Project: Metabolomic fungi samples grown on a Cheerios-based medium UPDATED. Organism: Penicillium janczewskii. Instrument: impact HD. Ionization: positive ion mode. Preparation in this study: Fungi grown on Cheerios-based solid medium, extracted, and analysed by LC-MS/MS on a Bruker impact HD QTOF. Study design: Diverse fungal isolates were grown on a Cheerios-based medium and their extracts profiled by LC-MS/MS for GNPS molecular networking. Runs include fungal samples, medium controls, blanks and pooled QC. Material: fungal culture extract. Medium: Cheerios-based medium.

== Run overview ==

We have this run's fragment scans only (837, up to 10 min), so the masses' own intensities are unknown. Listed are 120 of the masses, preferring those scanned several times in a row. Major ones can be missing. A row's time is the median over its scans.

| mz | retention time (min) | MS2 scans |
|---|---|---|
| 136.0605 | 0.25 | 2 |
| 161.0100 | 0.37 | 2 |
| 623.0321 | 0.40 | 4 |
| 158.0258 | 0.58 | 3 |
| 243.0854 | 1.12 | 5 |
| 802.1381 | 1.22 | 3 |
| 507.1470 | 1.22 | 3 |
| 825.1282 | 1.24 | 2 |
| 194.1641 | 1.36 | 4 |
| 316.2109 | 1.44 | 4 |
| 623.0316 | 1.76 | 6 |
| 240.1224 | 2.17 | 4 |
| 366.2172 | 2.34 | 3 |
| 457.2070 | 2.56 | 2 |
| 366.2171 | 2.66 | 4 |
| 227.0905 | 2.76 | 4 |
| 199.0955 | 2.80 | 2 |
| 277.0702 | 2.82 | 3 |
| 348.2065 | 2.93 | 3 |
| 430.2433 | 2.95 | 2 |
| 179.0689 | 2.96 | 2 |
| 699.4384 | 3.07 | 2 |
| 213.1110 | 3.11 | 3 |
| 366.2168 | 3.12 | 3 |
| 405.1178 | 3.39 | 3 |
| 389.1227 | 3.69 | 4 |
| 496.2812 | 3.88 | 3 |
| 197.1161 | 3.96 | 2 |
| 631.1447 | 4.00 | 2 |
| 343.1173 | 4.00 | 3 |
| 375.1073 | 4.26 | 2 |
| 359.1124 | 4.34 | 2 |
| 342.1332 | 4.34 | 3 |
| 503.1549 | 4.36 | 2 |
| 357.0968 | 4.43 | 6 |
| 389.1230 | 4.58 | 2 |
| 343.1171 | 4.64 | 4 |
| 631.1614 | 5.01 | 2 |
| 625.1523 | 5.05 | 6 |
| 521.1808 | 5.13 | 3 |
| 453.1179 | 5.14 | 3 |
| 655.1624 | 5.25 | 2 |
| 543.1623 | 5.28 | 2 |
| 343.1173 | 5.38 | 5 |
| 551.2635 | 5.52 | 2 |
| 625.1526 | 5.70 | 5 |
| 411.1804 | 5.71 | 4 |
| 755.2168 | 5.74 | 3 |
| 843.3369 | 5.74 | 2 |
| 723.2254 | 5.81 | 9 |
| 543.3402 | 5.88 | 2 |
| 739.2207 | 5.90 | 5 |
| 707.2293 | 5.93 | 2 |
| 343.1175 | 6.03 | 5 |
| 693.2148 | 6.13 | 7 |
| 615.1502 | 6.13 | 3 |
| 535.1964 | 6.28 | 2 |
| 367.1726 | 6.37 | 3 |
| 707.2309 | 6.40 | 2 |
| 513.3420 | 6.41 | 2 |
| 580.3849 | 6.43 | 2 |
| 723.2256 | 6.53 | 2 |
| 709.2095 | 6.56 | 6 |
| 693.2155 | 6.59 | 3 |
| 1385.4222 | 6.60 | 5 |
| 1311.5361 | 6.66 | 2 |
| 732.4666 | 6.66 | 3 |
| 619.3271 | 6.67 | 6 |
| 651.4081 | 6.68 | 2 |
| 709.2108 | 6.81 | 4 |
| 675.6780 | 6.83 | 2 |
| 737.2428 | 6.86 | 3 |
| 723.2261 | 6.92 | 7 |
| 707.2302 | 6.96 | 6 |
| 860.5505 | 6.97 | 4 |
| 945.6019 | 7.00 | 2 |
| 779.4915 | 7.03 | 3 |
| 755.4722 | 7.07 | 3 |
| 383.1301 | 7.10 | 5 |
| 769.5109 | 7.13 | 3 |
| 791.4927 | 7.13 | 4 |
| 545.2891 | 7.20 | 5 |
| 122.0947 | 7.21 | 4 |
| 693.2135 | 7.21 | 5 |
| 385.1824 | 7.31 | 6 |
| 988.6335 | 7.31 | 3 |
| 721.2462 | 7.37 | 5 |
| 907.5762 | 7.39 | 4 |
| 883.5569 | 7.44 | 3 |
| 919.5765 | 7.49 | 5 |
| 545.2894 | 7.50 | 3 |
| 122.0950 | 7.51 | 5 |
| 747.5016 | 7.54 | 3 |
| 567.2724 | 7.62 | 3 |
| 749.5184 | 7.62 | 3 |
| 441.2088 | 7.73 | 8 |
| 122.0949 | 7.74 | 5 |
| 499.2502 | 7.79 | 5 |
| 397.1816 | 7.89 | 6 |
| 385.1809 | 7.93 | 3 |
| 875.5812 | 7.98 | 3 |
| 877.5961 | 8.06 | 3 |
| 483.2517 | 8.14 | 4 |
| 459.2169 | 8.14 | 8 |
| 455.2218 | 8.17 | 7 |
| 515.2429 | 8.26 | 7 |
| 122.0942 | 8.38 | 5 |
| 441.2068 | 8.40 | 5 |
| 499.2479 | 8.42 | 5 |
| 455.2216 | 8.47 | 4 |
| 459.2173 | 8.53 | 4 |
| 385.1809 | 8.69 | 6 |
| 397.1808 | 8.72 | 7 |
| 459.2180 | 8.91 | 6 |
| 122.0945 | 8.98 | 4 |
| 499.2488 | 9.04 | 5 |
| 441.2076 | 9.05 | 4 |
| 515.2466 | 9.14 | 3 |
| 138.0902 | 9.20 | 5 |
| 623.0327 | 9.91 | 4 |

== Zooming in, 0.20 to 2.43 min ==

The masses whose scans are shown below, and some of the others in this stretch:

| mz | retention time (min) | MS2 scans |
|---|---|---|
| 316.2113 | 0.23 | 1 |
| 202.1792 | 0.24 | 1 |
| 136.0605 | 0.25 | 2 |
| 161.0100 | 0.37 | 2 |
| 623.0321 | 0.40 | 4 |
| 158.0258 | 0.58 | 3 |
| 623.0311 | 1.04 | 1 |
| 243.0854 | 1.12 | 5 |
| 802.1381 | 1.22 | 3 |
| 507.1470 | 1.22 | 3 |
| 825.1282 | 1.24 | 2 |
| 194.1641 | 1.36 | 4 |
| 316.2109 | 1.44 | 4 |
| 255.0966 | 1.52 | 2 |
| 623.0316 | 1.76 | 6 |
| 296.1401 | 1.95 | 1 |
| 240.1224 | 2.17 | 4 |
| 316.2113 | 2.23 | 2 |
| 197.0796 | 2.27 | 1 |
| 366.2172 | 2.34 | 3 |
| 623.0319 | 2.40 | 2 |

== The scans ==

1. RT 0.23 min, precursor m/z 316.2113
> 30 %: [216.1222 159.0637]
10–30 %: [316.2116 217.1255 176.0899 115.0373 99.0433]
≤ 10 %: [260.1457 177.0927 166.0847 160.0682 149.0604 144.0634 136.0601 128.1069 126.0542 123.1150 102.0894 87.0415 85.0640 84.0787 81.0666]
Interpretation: [M+H]+ of C16H29NO5; a weak lead is COC(=O)CCC(=O)OCCN1C(C)(C)CC(O)CC1(C)C or something close to it.
Ranked candidates for C16H29NO5 [M+H]+: COC(=O)CCC(=O)OCCN1C(C)(C)CC(O)CC1(C)C 38% | C=C(CC(=O)OC)OOCCN1C(C)(C)CC(O)CC1(C)C 6% | COC(=O)CCC(=O)OCCN1C(C)(C)CCC(O)C1(C)C 3% | something else 53%
Peak formulas, by exact mass: 99.0433 C5H7O2+ | 136.0601 C4H10NO4+ | 159.0637 C7H11O4+ | 216.1222 C10H18NO4+ | 316.2116 C16H30NO5+ (precursor)

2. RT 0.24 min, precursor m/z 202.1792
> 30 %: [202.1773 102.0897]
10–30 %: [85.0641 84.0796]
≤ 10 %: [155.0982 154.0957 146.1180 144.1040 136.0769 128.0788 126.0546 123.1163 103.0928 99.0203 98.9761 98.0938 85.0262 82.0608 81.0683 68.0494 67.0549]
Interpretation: The ion is C11H24NO2+. A better scan would help confirm this. Some main peaks are unassigned, so the spectrum may be mixed.

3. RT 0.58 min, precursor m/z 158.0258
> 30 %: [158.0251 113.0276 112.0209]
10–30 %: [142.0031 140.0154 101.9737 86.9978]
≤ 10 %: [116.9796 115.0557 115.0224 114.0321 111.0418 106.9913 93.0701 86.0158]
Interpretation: Tentative composition C6H8NO2S+. A better scan would help confirm this. Some main peaks are unassigned, so the spectrum may be mixed.

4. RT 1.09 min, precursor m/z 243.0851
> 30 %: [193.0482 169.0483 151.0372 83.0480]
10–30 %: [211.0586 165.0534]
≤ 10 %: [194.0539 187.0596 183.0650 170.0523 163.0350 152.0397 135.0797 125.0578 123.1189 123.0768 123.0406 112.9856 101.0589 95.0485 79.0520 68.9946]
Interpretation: Likely formula C11H14O6 ([M+H]+, ion C11H15O6+).
Peak formulas, by exact mass: 83.0480 C5H7O+ | 165.0534 C9H9O3+ | 169.0483 C8H9O4+ | 187.0596 C8H11O5+ | 193.0482 C10H9O4+ | 211.0586 C10H11O5+

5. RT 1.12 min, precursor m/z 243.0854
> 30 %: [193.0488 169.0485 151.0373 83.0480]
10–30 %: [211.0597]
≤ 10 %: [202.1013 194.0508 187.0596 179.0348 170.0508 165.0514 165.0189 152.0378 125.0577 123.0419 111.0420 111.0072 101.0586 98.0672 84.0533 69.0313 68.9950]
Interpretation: Likely formula C11H14O6 ([M+H]+, ion C11H15O6+).
Peak formulas, by exact mass: 83.0480 C5H7O+ | 101.0586 C5H9O2+ | 169.0485 C8H9O4+ | 187.0596 C8H11O5+ | 193.0488 C10H9O4+ | 211.0597 C10H11O5+

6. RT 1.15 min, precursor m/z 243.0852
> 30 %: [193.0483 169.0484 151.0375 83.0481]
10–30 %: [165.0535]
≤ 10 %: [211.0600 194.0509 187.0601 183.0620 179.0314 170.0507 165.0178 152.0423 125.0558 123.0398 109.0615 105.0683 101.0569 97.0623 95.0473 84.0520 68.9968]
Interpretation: Likely formula C11H14O6 ([M+H]+, ion C11H15O6+).
Peak formulas, by exact mass: 83.0481 C5H7O+ | 151.0375 C8H7O3+ | 165.0535 C9H9O3+ | 169.0484 C8H9O4+ | 187.0601 C8H11O5+ | 193.0483 C10H9O4+ | 211.0600 C10H11O5+

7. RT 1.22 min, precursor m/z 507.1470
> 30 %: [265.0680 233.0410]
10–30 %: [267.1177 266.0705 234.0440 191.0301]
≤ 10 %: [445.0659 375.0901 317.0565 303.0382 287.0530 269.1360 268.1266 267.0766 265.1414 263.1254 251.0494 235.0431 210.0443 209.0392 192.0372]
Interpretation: The ion is C22H28NaO12+.
Peak formulas, by exact mass: 191.0301 C8H8NaO4+ | 233.0410 C10H10NaO5+ | 265.0680 C11H14NaO6+

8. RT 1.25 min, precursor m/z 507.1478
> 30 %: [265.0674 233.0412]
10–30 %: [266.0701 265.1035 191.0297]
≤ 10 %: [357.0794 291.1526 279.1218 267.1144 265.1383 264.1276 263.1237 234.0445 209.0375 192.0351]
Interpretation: The ion is C22H28NaO12+.
Peak formulas, by exact mass: 191.0297 C8H8NaO4+ | 233.0412 C10H10NaO5+ | 265.0674 C11H14NaO6+ | 265.1035 C12H18NaO5+

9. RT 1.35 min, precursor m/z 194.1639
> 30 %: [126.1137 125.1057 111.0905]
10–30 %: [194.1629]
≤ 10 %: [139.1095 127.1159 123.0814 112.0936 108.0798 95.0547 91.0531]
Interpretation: The ion is C11H20N3+.
Peak formulas, by exact mass: 91.0531 C7H7+ | 108.0798 C7H10N+ | 111.0905 C6H11N2+ | 194.1629 C11H20N3+ (precursor)

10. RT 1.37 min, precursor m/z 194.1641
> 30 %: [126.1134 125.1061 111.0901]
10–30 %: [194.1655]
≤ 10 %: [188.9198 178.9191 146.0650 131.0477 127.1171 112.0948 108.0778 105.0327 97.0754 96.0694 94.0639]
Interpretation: Tentative composition C11H20N3+. The call may need more than this one scan. Some main peaks are unassigned, so the spectrum may be mixed.

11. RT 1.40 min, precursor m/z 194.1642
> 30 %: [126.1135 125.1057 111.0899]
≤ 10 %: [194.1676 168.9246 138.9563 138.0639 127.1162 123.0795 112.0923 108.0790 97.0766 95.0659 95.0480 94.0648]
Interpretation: Tentative composition C11H20N3+. The call may need more than this one scan. Some main peaks are unassigned, so the spectrum may be mixed.

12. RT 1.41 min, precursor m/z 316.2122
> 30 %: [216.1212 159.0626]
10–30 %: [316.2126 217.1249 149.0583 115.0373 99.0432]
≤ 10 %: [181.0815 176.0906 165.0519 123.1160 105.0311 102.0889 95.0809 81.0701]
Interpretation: Likely formula C16H29NO5 ([M+H]+, ion C16H30NO5+).
Ranked candidates for C16H29NO5 [M+H]+: COC(=O)CCC(=O)OCCN1C(C)(C)CC(O)CC1(C)C 62% | C=C(CC(=O)OC)OOCCN1C(C)(C)CC(O)CC1(C)C 6% | COC(=O)CCC(=O)OCCN1C(C)(C)CCC(O)C1(C)C 3% | something else 29%
Peak formulas, by exact mass: 81.0701 C6H9+ | 99.0432 C5H7O2+ | 123.1160 C9H15+ | 149.0583 C9H9O2+ | 176.0906 C7H14NO4+ | 216.1212 C10H18NO4+ | 316.2126 C16H30NO5+ (precursor)

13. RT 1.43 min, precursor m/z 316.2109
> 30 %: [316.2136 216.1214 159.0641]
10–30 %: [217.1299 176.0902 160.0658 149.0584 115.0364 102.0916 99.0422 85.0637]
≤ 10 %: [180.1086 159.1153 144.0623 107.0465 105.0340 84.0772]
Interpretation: Likely formula C16H29NO5 ([M+H]+, ion C16H30NO5+).
Ranked candidates for C16H29NO5 [M+H]+: COC(=O)CCC(=O)OCCN1C(C)(C)CC(O)CC1(C)C 62% | C=C(CC(=O)OC)OOCCN1C(C)(C)CC(O)CC1(C)C 6% | COC(=O)CCC(=O)OCCN1C(C)(C)CCC(O)C1(C)C 3% | something else 29%
Peak formulas, by exact mass: 85.0637 C5H9O+ | 102.0916 C5H12NO+ | 105.0340 C7H5O+ | 149.0584 C9H9O2+ | 159.0641 C7H11O4+ | 159.1153 C12H15+ | 176.0902 C7H14NO4+ | 216.1214 C10H18NO4+ | 316.2136 C16H30NO5+ (precursor)

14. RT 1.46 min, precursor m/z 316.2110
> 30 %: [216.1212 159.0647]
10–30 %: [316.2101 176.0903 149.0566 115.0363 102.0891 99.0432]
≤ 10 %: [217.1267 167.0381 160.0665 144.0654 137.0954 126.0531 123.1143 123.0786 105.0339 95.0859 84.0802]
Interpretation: Likely formula C16H29NO5 ([M+H]+, ion C16H30NO5+).
Ranked candidates for C16H29NO5 [M+H]+: COC(=O)CCC(=O)OCCN1C(C)(C)CC(O)CC1(C)C 63% | C=C(CC(=O)OC)OOCCN1C(C)(C)CC(O)CC1(C)C 6% | COC(=O)CCC(=O)OCCN1C(C)(C)CCC(O)C1(C)C 3% | something else 28%
Peak formulas, by exact mass: 84.0802 C5H10N+ | 95.0859 C7H11+ | 99.0432 C5H7O2+ | 105.0339 C7H5O+ | 159.0647 C7H11O4+ | 176.0903 C7H14NO4+ | 216.1212 C10H18NO4+ | 316.2101 C16H30NO5+ (precursor)

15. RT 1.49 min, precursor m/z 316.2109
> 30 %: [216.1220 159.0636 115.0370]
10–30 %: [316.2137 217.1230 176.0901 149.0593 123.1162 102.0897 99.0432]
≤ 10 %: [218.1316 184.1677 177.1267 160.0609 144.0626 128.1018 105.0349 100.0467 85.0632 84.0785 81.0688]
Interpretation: [M+H]+ of C16H29NO5; best candidate, uncertain: COC(=O)CCC(=O)OCCN1C(C)(C)CC(O)CC1(C)C.
Ranked candidates for C16H29NO5 [M+H]+: COC(=O)CCC(=O)OCCN1C(C)(C)CC(O)CC1(C)C 50% | C=C(CC(=O)OC)OOCCN1C(C)(C)CC(O)CC1(C)C 6% | COC(=O)CCC(=O)OCCN1C(C)(C)CCC(O)C1(C)C 3% | something else 41%
Peak formulas, by exact mass: 81.0688 C6H9+ | 99.0432 C5H7O2+ | 123.1162 C9H15+ | 149.0593 C9H9O2+ | 159.0636 C7H11O4+ | 176.0901 C7H14NO4+ | 216.1220 C10H18NO4+ | 316.2137 C16H30NO5+ (precursor)

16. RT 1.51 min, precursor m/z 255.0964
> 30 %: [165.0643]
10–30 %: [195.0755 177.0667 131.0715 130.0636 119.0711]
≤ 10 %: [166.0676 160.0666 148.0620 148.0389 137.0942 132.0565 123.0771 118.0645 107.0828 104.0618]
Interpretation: The ion is C11H15N2O5+.
Peak formulas, by exact mass: 119.0711 C5H11O3+ | 123.0771 C3H11N2O3+ | 131.0715 C9H9N+• | 165.0643 C8H9N2O2+ | 177.0667 C9H9N2O2+ | 195.0755 C9H11N2O3+

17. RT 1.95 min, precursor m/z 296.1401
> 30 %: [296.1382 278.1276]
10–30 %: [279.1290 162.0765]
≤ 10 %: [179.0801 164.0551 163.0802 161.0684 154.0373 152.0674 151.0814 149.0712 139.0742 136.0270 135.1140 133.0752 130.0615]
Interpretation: Likely formula C17H17N3O2 ([M+H]+, ion C17H18N3O2+).
Peak formulas, by exact mass: 130.0615 C4H8N3O2+ | 133.0752 C8H9N2+ | 149.0712 C8H9N2O+ | 179.0801 C9H11N2O2+ | 278.1276 C17H16N3O+ | 296.1382 C17H18N3O2+ (precursor)

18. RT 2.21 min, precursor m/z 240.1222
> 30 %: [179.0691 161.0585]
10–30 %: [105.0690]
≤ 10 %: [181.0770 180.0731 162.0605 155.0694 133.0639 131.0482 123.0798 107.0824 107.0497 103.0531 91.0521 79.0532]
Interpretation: Tentative composition C12H18NO4+.
Peak formulas, by exact mass: 105.0690 C8H9+ | 133.0639 C9H9O+ | 161.0585 C10H9O2+ | 179.0691 C10H11O3+

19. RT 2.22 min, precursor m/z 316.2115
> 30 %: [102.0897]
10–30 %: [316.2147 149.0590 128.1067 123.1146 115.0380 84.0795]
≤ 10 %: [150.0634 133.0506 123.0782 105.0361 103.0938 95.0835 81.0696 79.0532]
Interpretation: Tentative composition C16H30NO5+. A better scan would help confirm this.

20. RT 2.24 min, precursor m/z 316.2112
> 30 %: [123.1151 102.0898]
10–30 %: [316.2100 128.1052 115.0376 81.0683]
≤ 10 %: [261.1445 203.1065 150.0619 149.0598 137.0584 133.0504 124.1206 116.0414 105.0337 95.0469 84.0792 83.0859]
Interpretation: Tentative composition C16H30NO5+. A better scan would help confirm this.

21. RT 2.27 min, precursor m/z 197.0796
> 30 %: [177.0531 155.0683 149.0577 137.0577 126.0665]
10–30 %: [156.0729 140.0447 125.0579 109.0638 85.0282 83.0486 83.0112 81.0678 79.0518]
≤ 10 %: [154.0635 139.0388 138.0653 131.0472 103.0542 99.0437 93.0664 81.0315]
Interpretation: Tentative composition C10H13O4+. A better scan would help confirm this. Some main peaks are unassigned, so the spectrum may be mixed.

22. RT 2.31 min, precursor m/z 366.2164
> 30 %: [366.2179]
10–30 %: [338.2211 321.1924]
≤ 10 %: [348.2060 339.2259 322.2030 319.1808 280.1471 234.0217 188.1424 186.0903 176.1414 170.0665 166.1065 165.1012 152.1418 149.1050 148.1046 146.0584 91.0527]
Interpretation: Mass differences fit H2O to 348.2060, CO to 338.2211, CH3NO to 321.1924.

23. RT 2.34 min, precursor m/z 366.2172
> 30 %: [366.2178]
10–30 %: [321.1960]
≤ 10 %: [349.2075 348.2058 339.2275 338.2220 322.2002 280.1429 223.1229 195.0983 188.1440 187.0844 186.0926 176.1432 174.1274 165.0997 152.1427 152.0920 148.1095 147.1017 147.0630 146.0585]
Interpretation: Likely formula C22H27N3O2 ([M+H]+, ion C22H28N3O2+).
Peak formulas, by exact mass: 146.0585 C9H8NO+ | 152.1427 C10H18N+ | 174.1274 C12H16N+ | 176.1432 C12H18N+ | 188.1440 C13H18N+ | 195.0983 C9H13N3O2+• | 223.1229 C15H15N2+ | 280.1429 C17H18N3O+ | 321.1960 C21H25N2O+ | 338.2220 C21H28N3O+ | 348.2058 C22H26N3O+ | 366.2178 C22H28N3O2+ (precursor)

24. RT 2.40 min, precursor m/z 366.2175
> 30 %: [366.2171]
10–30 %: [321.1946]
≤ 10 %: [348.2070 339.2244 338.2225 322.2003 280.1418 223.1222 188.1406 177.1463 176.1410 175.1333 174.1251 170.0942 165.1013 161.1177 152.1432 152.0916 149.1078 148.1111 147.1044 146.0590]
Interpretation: Likely formula C22H27N3O2 ([M+H]+, ion C22H28N3O2+).
Peak formulas, by exact mass: 146.0590 C9H8NO+ | 147.1044 C10H13N+• | 148.1111 C10H14N+ | 149.1078 C9H13N2+ | 152.1432 C10H18N+ | 165.1013 C9H13N2O+ | 223.1222 C15H15N2+ | 280.1418 C17H18N3O+ | 321.1946 C21H25N2O+ | 338.2225 C21H28N3O+ | 348.2070 C22H26N3O+ | 366.2171 C22H28N3O2+ (precursor)

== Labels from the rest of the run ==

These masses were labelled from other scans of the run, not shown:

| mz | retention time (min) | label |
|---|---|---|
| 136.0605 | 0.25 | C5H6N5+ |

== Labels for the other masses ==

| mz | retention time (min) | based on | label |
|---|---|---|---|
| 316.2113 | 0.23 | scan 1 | tentatively COC(=O)CCC(=O)OCCN1C(C)(C)CC(O)CC1(C)C or an isomer, C16H29NO5 [M+H]+, usually a lab contaminant |
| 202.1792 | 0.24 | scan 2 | probably C11H24NO2+ (the spectrum may be mixed) |
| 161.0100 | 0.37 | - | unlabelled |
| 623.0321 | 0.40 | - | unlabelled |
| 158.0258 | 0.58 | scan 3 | tentatively C6H8NO2S+ (the spectrum may be mixed) |
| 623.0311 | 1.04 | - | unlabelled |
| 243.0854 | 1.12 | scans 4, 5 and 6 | probably C11H14O6 [M+H]+ |
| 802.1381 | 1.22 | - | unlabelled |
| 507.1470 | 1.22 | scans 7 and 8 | C22H28NaO12+ |
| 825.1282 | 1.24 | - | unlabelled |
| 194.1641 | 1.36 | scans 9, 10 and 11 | C11H20N3+ |
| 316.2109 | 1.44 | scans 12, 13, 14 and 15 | tentatively COC(=O)CCC(=O)OCCN1C(C)(C)CC(O)CC1(C)C, C16H29NO5 [M+H]+, usually a lab contaminant |
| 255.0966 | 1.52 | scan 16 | C11H15N2O5+ |
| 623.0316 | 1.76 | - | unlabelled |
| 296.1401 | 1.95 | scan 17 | probably C17H17N3O2 [M+H]+ |
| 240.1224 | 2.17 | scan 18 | tentatively C12H18NO4+ |
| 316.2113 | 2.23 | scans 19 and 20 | tentatively C16H30NO5+ |
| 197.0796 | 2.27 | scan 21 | tentatively C10H13O4+ (the spectrum may be mixed) |
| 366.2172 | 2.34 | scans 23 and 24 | probably C22H27N3O2 [M+H]+ |
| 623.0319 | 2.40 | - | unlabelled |